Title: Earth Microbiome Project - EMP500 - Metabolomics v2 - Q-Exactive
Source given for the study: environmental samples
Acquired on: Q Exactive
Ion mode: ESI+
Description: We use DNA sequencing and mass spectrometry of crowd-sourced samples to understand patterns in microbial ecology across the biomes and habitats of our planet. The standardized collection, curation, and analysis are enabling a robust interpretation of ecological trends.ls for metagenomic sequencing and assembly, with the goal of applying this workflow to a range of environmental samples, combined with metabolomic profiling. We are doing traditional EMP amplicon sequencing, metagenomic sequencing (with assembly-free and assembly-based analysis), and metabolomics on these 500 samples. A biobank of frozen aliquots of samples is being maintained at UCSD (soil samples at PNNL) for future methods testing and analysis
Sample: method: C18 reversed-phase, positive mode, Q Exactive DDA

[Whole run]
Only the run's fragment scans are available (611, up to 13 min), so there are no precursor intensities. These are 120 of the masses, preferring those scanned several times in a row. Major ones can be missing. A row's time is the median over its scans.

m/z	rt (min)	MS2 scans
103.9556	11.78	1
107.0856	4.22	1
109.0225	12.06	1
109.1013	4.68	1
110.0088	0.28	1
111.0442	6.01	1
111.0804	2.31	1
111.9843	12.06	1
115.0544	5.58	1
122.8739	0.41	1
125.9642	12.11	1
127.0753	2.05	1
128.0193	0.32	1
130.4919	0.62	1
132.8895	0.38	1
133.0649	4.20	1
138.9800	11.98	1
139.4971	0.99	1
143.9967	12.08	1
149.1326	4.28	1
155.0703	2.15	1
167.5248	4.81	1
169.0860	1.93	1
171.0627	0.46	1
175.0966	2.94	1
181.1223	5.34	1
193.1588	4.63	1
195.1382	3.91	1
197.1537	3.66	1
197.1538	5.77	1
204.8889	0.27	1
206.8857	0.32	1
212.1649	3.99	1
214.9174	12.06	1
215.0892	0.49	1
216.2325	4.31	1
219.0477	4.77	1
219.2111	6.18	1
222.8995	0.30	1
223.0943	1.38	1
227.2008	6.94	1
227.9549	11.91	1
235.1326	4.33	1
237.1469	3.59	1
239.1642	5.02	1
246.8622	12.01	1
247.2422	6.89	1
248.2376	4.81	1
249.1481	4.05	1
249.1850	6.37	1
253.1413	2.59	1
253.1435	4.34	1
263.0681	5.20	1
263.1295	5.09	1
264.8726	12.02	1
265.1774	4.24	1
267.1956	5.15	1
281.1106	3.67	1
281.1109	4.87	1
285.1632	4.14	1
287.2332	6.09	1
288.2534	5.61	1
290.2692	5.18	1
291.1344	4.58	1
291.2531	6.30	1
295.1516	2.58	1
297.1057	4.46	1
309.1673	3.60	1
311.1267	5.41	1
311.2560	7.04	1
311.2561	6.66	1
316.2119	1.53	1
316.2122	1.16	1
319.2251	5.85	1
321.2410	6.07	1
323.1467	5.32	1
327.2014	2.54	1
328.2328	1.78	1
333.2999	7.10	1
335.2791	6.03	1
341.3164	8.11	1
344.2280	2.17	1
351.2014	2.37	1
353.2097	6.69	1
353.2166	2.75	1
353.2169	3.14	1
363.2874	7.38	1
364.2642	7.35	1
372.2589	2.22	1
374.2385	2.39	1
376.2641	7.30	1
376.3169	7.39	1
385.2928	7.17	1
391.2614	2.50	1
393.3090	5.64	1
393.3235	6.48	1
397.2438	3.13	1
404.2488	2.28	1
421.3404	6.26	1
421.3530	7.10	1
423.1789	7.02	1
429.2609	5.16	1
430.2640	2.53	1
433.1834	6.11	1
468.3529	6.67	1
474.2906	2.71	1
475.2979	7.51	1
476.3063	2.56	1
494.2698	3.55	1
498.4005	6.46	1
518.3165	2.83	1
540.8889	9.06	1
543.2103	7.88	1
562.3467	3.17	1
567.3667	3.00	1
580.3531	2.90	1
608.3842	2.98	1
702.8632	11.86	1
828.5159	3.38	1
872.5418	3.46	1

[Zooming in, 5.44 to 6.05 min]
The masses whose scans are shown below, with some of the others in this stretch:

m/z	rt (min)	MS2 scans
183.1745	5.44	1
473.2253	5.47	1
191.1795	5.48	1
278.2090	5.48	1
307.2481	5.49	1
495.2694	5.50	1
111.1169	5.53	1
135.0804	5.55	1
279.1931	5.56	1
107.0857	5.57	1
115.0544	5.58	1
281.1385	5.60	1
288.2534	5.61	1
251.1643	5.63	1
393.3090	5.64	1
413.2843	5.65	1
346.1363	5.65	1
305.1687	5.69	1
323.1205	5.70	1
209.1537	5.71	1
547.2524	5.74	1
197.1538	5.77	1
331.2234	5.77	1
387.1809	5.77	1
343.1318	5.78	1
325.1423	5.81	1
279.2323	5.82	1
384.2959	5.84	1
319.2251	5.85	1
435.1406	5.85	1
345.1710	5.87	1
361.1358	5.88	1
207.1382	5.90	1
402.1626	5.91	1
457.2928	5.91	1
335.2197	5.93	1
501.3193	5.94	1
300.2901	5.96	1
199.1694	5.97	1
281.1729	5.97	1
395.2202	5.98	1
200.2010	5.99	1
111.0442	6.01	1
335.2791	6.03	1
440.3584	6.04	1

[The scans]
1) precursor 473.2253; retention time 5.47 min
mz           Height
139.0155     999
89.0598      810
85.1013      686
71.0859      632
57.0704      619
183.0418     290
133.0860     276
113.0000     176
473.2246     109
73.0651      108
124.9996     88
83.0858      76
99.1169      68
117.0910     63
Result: Fragments with one fitting formula: 133.0860 C6H13O3+, 117.0910 C6H13O2+, 99.1169 C7H15+, 89.0598 C4H9O2+, 85.1013 C6H13+, 83.0858 C6H11+, 73.0651 C4H9O+, 71.0859 C5H11+, 57.0704 C4H9+. Commonly read as 133.0860 (polyethylene glycol unit), 89.0598 (polyethylene glycol unit), though other structures fit. No formula scored well. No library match.

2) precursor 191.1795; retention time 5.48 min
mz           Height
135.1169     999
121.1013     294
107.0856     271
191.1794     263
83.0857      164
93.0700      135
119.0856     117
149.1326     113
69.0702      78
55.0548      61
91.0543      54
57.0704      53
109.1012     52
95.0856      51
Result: Composition C14H23+; not identified further. Estimated probability 1.00.
Fragment ions:
191.1794 C14H23+ precursor
149.1326 C11H17+ (loss of C3H6)
135.1169 C10H15+ (loss of C4H8)
121.1013 C9H13+ (loss of C5H10)
119.0856 C9H11+ (loss of C5H12)
109.1012 C8H13+ (loss of C6H10)
107.0856 C8H11+ (loss of C6H12)
95.0856 C7H11+ (loss of C7H12)
93.0700 C7H9+ (loss of C7H14)
91.0543 C7H7+
83.0857 C6H11+
69.0702 C5H9+
57.0704 C4H9+
55.0548 C4H7+

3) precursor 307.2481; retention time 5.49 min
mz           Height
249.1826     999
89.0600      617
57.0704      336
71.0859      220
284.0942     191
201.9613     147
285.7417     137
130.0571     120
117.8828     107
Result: Likely formula C16H34O5 ([M+H]+, ion C16H35O5+).

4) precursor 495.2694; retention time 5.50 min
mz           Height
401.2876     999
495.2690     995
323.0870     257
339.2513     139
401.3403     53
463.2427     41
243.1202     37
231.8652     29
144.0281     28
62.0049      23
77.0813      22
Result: Ranked ion formulas (unconfirmed): C21H45NaO9P+, score 0.79. The first would be C21H45O9P as [M+Na]+. If C21H45NaO9P+: assigned ions: 463.2427 C20H41NaO8P+, 401.2876 C20H42NaO6+, 339.2513 C18H36NaO4+, 323.0870 C10H21NaO8P+. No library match.

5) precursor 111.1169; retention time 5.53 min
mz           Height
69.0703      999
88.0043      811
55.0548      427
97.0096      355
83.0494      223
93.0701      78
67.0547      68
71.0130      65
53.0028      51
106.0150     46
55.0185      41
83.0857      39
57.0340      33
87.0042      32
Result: Composition C8H15+; not identified further. Estimated probability 0.99.
Fragment ions:
69.0703 C5H9+ (loss of C3H6)
67.0547 C5H7+ (loss of C3H8)
55.0548 C4H7+ (loss of C4H8)

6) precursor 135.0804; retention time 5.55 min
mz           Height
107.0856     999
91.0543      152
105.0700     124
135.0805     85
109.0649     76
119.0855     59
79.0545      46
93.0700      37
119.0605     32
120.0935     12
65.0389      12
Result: Composition C9H11O+; not identified further. May be an in-source fragment. Estimated probability 1.00.
Fragment ions:
135.0805 C9H11O+ precursor
109.0649 C7H9O+ (loss of C2H2)
107.0856 C8H11+ (loss of CO)
105.0700 C8H9+ (loss of CH2O)
91.0543 C7H7+ (loss of C2H4O)
79.0545 C6H7+ (loss of C3H4O)

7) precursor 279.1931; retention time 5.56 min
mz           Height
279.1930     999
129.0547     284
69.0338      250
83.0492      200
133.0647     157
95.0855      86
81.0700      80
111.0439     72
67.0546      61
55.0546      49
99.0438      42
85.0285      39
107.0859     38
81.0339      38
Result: Best ion formula, uncertain: C15H28NaO3+. This ion alone may not settle the call. Estimated probability 0.63.
Fragment ions:
279.1930 C15H28NaO3+ precursor
129.0547 C6H9O3+
111.0439 C6H7O2+
107.0859 C8H11+
99.0438 C5H7O2+
95.0855 C7H11+
85.0285 C4H5O2+
83.0492 C5H7O+
81.0700 C6H9+
81.0339 C5H5O+
69.0338 C4H5O+
67.0546 C5H7+
55.0546 C4H7+

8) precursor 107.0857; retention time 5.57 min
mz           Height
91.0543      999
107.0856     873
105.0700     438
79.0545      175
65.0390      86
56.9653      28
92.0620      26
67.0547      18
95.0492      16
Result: Composition C8H11+; not identified further. Estimated probability 1.00.
Fragment ions:
107.0856 C8H11+ precursor
91.0543 C7H7+ (loss of CH4)
79.0545 C6H7+ (loss of C2H4)
65.0390 C5H5+ (loss of C3H6)

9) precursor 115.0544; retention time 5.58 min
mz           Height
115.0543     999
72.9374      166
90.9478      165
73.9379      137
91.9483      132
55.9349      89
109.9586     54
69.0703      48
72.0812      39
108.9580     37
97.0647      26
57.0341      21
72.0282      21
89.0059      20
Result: No formula scored well. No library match.

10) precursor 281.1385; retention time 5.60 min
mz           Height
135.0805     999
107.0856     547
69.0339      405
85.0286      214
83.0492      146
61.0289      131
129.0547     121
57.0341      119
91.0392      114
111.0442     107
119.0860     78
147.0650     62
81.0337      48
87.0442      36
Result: Composition C15H21O5+; not identified further. Estimated probability 1.00.
Possible structures for C15H22O6 [M+H-H2O]+ (probability):
0.27 Cc1ccc(C2OC(CO)C(O)C(C(O)CO)O2)cc1C
0.09 Cc1ccc(C2OCC(O)C(C(O)C(O)CO)O2)cc1C
0.07 Cc1ccc(C2OCC(O)C(C(O)C(O)CO)O2)c(C)c1
0.57 other
Fragment ions:
147.0650 C6H11O4+
135.0805 C9H11O+
129.0547 C6H9O3+
119.0860 C9H11+
111.0442 C6H7O2+
107.0856 C8H11+
91.0392 C3H7O3+
85.0286 C4H5O2+
83.0492 C5H7O+
81.0337 C5H5O+
69.0339 C4H5O+
61.0289 C2H5O2+
57.0341 C3H5O+

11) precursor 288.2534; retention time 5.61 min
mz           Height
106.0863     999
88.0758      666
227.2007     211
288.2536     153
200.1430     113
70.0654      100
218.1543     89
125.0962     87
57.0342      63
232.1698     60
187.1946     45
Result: [M+H]+ of C16H33NO3: Lauryl diethanolamide, CCCCCCCCCCCC(=O)N(CCO)CCO, or an isomer much like it. Estimated probability 0.97.
Possible structures for C16H33NO3 [M+H]+ (probability):
0.16 Lauryl diethanolamide, CCCCCCCCCCCC(=O)N(CCO)CCO
0.84 other
Fragment ions:
288.2536 C16H34NO3+ precursor
227.2007 C14H27O2+ (loss of C2H7NO)
125.0962 C8H13O+
106.0863 C4H12NO2+
88.0758 C4H10NO+
70.0654 C4H8N+
57.0342 C3H5O+

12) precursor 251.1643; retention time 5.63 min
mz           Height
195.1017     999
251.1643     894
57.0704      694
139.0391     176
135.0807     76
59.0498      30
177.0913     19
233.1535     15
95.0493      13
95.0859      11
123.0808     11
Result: C15H22O3, seen as [M+H]+. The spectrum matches 3,5-Di-Tert-Butyl-4-Hydroxybenzoic Acid, C(C)(C)(C)c1cc(C(=O)O)cc(C(C)(C)C)c1O (MSI level 2). Regioisomers cannot be ruled out by MS2.
Fragment ions:
251.1643 C15H23O3+ precursor
233.1535 C15H21O2+ (loss of H2O)
195.1017 C11H15O3+ (loss of C4H8)
177.0913 C11H13O2+ (loss of C4H10O)
139.0391 C7H7O3+
95.0493 C6H7O+
57.0704 C4H9+

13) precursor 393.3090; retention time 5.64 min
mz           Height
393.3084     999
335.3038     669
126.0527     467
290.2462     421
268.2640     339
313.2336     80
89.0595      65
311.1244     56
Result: Likely Myristamidopropyl betaine, CCCCCCCCCCCCCC(=O)NCCC[N+](C)(C)CC(=O)[O-] or a close isomer (C21H42N2O3, [M+Na]+). Estimated probability 0.74.
Fragment ions:
393.3084 C21H42N2NaO3+ precursor
335.3038 C19H40N2NaO+ (loss of C2H2O2)
290.2462 C17H33NNaO+
268.2640 C17H34NO+
126.0527 C4H9NNaO2+

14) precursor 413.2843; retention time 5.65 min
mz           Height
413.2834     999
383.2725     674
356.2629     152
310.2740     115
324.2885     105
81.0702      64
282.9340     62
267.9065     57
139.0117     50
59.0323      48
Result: Fragments with one fitting formula: 81.0702 C6H9+. Ranked ion formulas (unconfirmed): C30H37O+, score 0.46. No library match.

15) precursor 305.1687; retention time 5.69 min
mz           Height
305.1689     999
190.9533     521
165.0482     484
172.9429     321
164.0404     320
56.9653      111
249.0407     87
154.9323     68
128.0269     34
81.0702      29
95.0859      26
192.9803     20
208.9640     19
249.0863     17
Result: Fragments with one fitting formula: 95.0859 C7H11+, 81.0702 C6H9+. No formula scored well. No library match.

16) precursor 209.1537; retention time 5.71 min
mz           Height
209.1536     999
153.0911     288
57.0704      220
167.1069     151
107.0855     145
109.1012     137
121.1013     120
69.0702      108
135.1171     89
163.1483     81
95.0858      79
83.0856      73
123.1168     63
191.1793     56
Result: Composition C13H21O2+; not identified further. Estimated probability 1.00.
Fragment ions:
209.1536 C13H21O2+ precursor
167.1069 C10H15O2+ (loss of C3H6)
163.1483 C12H19+ (loss of CH2O2)
153.0911 C9H13O2+ (loss of C4H8)
135.1171 C10H15+ (loss of C3H6O2)
123.1168 C9H15+ (loss of C4H6O2)
121.1013 C9H13+ (loss of C4H8O2)
109.1012 C8H13+
107.0855 C8H11+
95.0858 C7H11+
83.0856 C6H11+
69.0702 C5H9+
57.0704 C4H9+

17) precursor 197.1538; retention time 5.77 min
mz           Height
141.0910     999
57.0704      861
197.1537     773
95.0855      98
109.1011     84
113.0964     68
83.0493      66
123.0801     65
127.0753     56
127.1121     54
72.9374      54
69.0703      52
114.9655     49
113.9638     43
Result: Composition C12H21O2+; not identified further. Estimated probability 1.00.
Fragment ions:
197.1537 C12H21O2+ precursor
141.0910 C8H13O2+ (loss of C4H8)
127.1121 C8H15O+ (loss of C4H6O)
127.0753 C7H11O2+ (loss of C5H10)
123.0801 C8H11O+ (loss of C4H10O)
113.0964 C7H13O+ (loss of C5H8O)
109.1011 C8H13+ (loss of C4H8O2)
95.0855 C7H11+
83.0493 C5H7O+
69.0703 C5H9+
57.0704 C4H9+

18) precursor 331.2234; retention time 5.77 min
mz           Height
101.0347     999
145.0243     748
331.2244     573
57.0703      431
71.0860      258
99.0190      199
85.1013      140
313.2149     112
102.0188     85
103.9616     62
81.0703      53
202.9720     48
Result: Best ion formula, uncertain: C19H32NaO3+. This ion alone may not settle the call.

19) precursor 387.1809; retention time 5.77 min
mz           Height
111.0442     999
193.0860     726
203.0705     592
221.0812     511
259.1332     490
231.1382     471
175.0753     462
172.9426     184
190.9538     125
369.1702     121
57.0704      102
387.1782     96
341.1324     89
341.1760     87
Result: Likely formula C22H26O6 ([M+H]+, ion C22H27O6+). Estimated probability 0.72.
Fragment ions:
387.1782 C22H27O6+ precursor
369.1702 C22H25O5+ (loss of H2O)
341.1760 C21H25O4+ (loss of CH2O2)
259.1332 C16H19O3+
231.1382 C15H19O2+
221.0812 C12H13O4+
203.0705 C12H11O3+
193.0860 C11H13O3+
175.0753 C11H11O2+
111.0442 C6H7O2+
57.0704 C4H9+

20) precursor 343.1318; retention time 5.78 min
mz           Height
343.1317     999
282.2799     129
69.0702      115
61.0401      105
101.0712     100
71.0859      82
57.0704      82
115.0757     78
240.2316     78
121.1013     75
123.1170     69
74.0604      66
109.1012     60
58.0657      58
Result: Fragments with one fitting formula: 123.1170 C9H15+, 121.1013 C9H13+, 115.0757 C6H11O2+, 109.1012 C8H13+, 101.0712 C4H9N2O+, 74.0604 C3H8NO+, 71.0859 C5H11+, 69.0702 C5H9+, 58.0657 C3H8N+, 57.0704 C4H9+. No formula scored well. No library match.

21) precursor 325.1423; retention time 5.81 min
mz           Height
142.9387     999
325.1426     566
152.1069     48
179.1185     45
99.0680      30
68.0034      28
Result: Best ion formula, uncertain: C18H22NaO4+. This ion alone may not settle the call. Much of the strong signal is not assigned to this ion.

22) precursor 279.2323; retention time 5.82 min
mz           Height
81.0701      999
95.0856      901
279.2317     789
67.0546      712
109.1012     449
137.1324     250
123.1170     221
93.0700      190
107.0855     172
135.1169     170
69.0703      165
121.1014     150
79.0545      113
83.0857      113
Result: Composition C18H31O2+; not identified further. Estimated probability 1.00.
Fragment ions:
279.2317 C18H31O2+ precursor
137.1324 C10H17+
135.1169 C10H15+
123.1170 C9H15+
121.1014 C9H13+
109.1012 C8H13+
107.0855 C8H11+
95.0856 C7H11+
93.0700 C7H9+
83.0857 C6H11+
81.0701 C6H9+
79.0545 C6H7+
69.0703 C5H9+
67.0546 C5H7+

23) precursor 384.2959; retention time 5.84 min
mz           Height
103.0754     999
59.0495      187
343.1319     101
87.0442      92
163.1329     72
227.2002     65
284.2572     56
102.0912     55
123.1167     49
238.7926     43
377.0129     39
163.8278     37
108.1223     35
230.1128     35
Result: Likely formula C18H38O7 ([M+NH4]+, ion C18H42NO7+). Estimated probability 0.90.
Possible structures for C18H38O7 [M+NH4]+ (probability):
0.21 CCCCOCCOCCOCOCOCCOCCOCCCC (in silico)
0.79 other
Fragment ions:
163.1329 C8H19O3+
123.1167 C9H15+
103.0754 C5H11O2+
87.0442 C4H7O2+
59.0495 C3H7O+

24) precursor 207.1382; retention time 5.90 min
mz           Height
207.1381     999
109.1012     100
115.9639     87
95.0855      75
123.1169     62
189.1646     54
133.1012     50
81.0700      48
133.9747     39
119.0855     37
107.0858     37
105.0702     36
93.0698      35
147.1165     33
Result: Composition C13H19O2+; not identified further. Estimated probability 0.99.
Fragment ions:
207.1381 C13H19O2+ precursor
147.1165 C11H15+ (loss of C2H4O2)
133.1012 C10H13+ (loss of C3H6O2)
123.1169 C9H15+ (loss of C4H4O2)
119.0855 C9H11+ (loss of C4H8O2)
109.1012 C8H13+ (loss of C5H6O2)
107.0858 C8H11+
105.0702 C8H9+
95.0855 C7H11+
93.0698 C7H9+
81.0700 C6H9+

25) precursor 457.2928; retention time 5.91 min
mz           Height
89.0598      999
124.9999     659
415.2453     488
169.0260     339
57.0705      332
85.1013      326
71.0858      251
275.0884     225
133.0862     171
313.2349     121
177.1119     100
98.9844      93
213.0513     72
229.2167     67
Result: [M+H]+ of C21H45O8P; a weak lead is CCCCCCCCCCCCCOCCOCCOCCOCCOP(=O)(O)O or something close to it. Estimated probability 0.51.
Possible structures for C21H45O8P [M+H]+ (probability):
0.32 CCCCCCCCCCCCCOCCOCCOCCOCCOP(=O)(O)O
0.03 CC(C)CCCCCCCCCCOCCOCCOCCOCCOP(=O)(O)O (in silico)
0.65 other
Fragment ions:
415.2453 C18H40O8P+ (loss of C3H6)
275.0884 C8H20O8P+
229.2167 C14H29O2+
177.1119 C8H17O4+
169.0260 C4H10O5P+
133.0862 C6H13O3+
124.9999 C2H6O4P+
98.9844 H4O4P+
89.0598 C4H9O2+
85.1013 C6H13+
71.0858 C5H11+
57.0705 C4H9+

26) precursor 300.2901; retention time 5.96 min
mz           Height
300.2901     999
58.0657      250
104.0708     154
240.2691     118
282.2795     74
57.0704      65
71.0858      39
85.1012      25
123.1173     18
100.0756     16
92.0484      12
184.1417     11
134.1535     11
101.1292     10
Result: Composition C18H38NO2+; not identified further. Estimated probability 1.00.
Possible structures (probability):
0.06 laurcetium, CCCCCCCCCCCC[N+](C)(C)CC(=O)OCC as [M]+
0.04 carboxymethyl-dimethyl-tetradecylazanium, CCCCCCCCCCCCCC[N+](C)(C)CC(=O)O as [M+H]+
0.90 other
Fragment ions:
300.2901 C18H38NO2+ precursor
282.2795 C18H36NO+ (loss of H2O)
240.2691 C16H34N+ (loss of C2H4O2)
123.1173 C9H15+
104.0708 C4H10NO2+
100.0756 C5H10NO+
85.1012 C6H13+
71.0858 C5H11+
58.0657 C3H8N+
57.0704 C4H9+

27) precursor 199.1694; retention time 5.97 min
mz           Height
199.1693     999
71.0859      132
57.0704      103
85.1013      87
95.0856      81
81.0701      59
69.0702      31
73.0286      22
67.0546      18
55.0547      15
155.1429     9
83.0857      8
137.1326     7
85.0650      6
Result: Composition C12H23O2+; not identified further. Estimated probability 1.00.
Fragment ions:
199.1693 C12H23O2+ precursor
155.1429 C10H19O+ (loss of C2H4O)
137.1326 C10H17+ (loss of C2H6O2)
95.0856 C7H11+
85.1013 C6H13+
85.0650 C5H9O+
83.0857 C6H11+
81.0701 C6H9+
73.0286 C3H5O2+
71.0859 C5H11+
69.0702 C5H9+
67.0546 C5H7+
57.0704 C4H9+
55.0547 C4H7+

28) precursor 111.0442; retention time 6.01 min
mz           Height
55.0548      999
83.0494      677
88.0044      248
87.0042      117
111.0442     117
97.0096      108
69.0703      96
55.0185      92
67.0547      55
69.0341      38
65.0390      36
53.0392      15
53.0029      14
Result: Composition C6H7O2+; not identified further. Estimated probability 1.00.
Fragment ions:
111.0442 C6H7O2+ precursor
83.0494 C5H7O+ (loss of CO)
67.0547 C5H7+ (loss of CO2)
55.0548 C4H7+ (loss of C2O2)
55.0185 C3H3O+ (loss of C3H4O)

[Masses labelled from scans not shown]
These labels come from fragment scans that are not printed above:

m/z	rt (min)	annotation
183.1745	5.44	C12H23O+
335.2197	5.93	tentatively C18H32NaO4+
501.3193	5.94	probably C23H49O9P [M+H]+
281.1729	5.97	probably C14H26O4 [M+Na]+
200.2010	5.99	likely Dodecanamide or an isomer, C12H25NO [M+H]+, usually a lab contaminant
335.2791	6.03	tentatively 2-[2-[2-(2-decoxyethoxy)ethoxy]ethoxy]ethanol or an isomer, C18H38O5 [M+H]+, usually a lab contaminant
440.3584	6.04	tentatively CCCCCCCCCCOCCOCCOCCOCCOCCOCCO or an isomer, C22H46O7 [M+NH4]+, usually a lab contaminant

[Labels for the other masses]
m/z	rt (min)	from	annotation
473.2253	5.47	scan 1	unlabelled
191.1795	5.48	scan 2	C14H23+
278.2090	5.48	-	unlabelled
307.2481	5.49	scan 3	probably C16H34O5 [M+H]+
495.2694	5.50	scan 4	unlabelled
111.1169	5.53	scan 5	C8H15+
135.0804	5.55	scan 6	C9H11O+
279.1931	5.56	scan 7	tentatively C15H28NaO3+
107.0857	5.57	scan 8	C8H11+
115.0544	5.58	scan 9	unlabelled
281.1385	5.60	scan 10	C15H21O5+
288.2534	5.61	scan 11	Lauryl diethanolamide or an isomer, C16H33NO3 [M+H]+, usually a lab contaminant
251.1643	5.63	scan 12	putatively 3,5-Di-Tert-Butyl-4-Hydroxybenzoic Acid, C15H22O3 [M+H]+, usually a lab contaminant
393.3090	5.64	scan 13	likely Myristamidopropyl betaine or an isomer, C21H42N2O3 [M+Na]+, usually a lab contaminant
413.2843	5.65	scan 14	unlabelled
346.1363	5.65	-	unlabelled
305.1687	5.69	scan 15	unlabelled
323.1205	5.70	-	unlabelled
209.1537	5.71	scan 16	C13H21O2+
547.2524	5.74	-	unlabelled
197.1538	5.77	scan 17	C12H21O2+
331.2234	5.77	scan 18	tentatively C19H32NaO3+
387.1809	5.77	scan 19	probably C22H26O6 [M+H]+
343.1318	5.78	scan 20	unlabelled
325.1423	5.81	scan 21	tentatively C18H22NaO4+ (the spectrum may be mixed)
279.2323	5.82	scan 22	C18H31O2+
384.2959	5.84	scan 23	probably C18H38O7 [M+NH4]+
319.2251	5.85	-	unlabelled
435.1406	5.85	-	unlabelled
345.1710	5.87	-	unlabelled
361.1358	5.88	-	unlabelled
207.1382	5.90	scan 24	C13H19O2+
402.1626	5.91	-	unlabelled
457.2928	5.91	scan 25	tentatively CCCCCCCCCCCCCOCCOCCOCCOCCOP(=O)(O)O or an isomer, C21H45O8P [M+H]+, usually a lab contaminant
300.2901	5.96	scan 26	C18H38NO2+
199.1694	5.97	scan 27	C12H23O2+
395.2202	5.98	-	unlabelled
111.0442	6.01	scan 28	C6H7O2+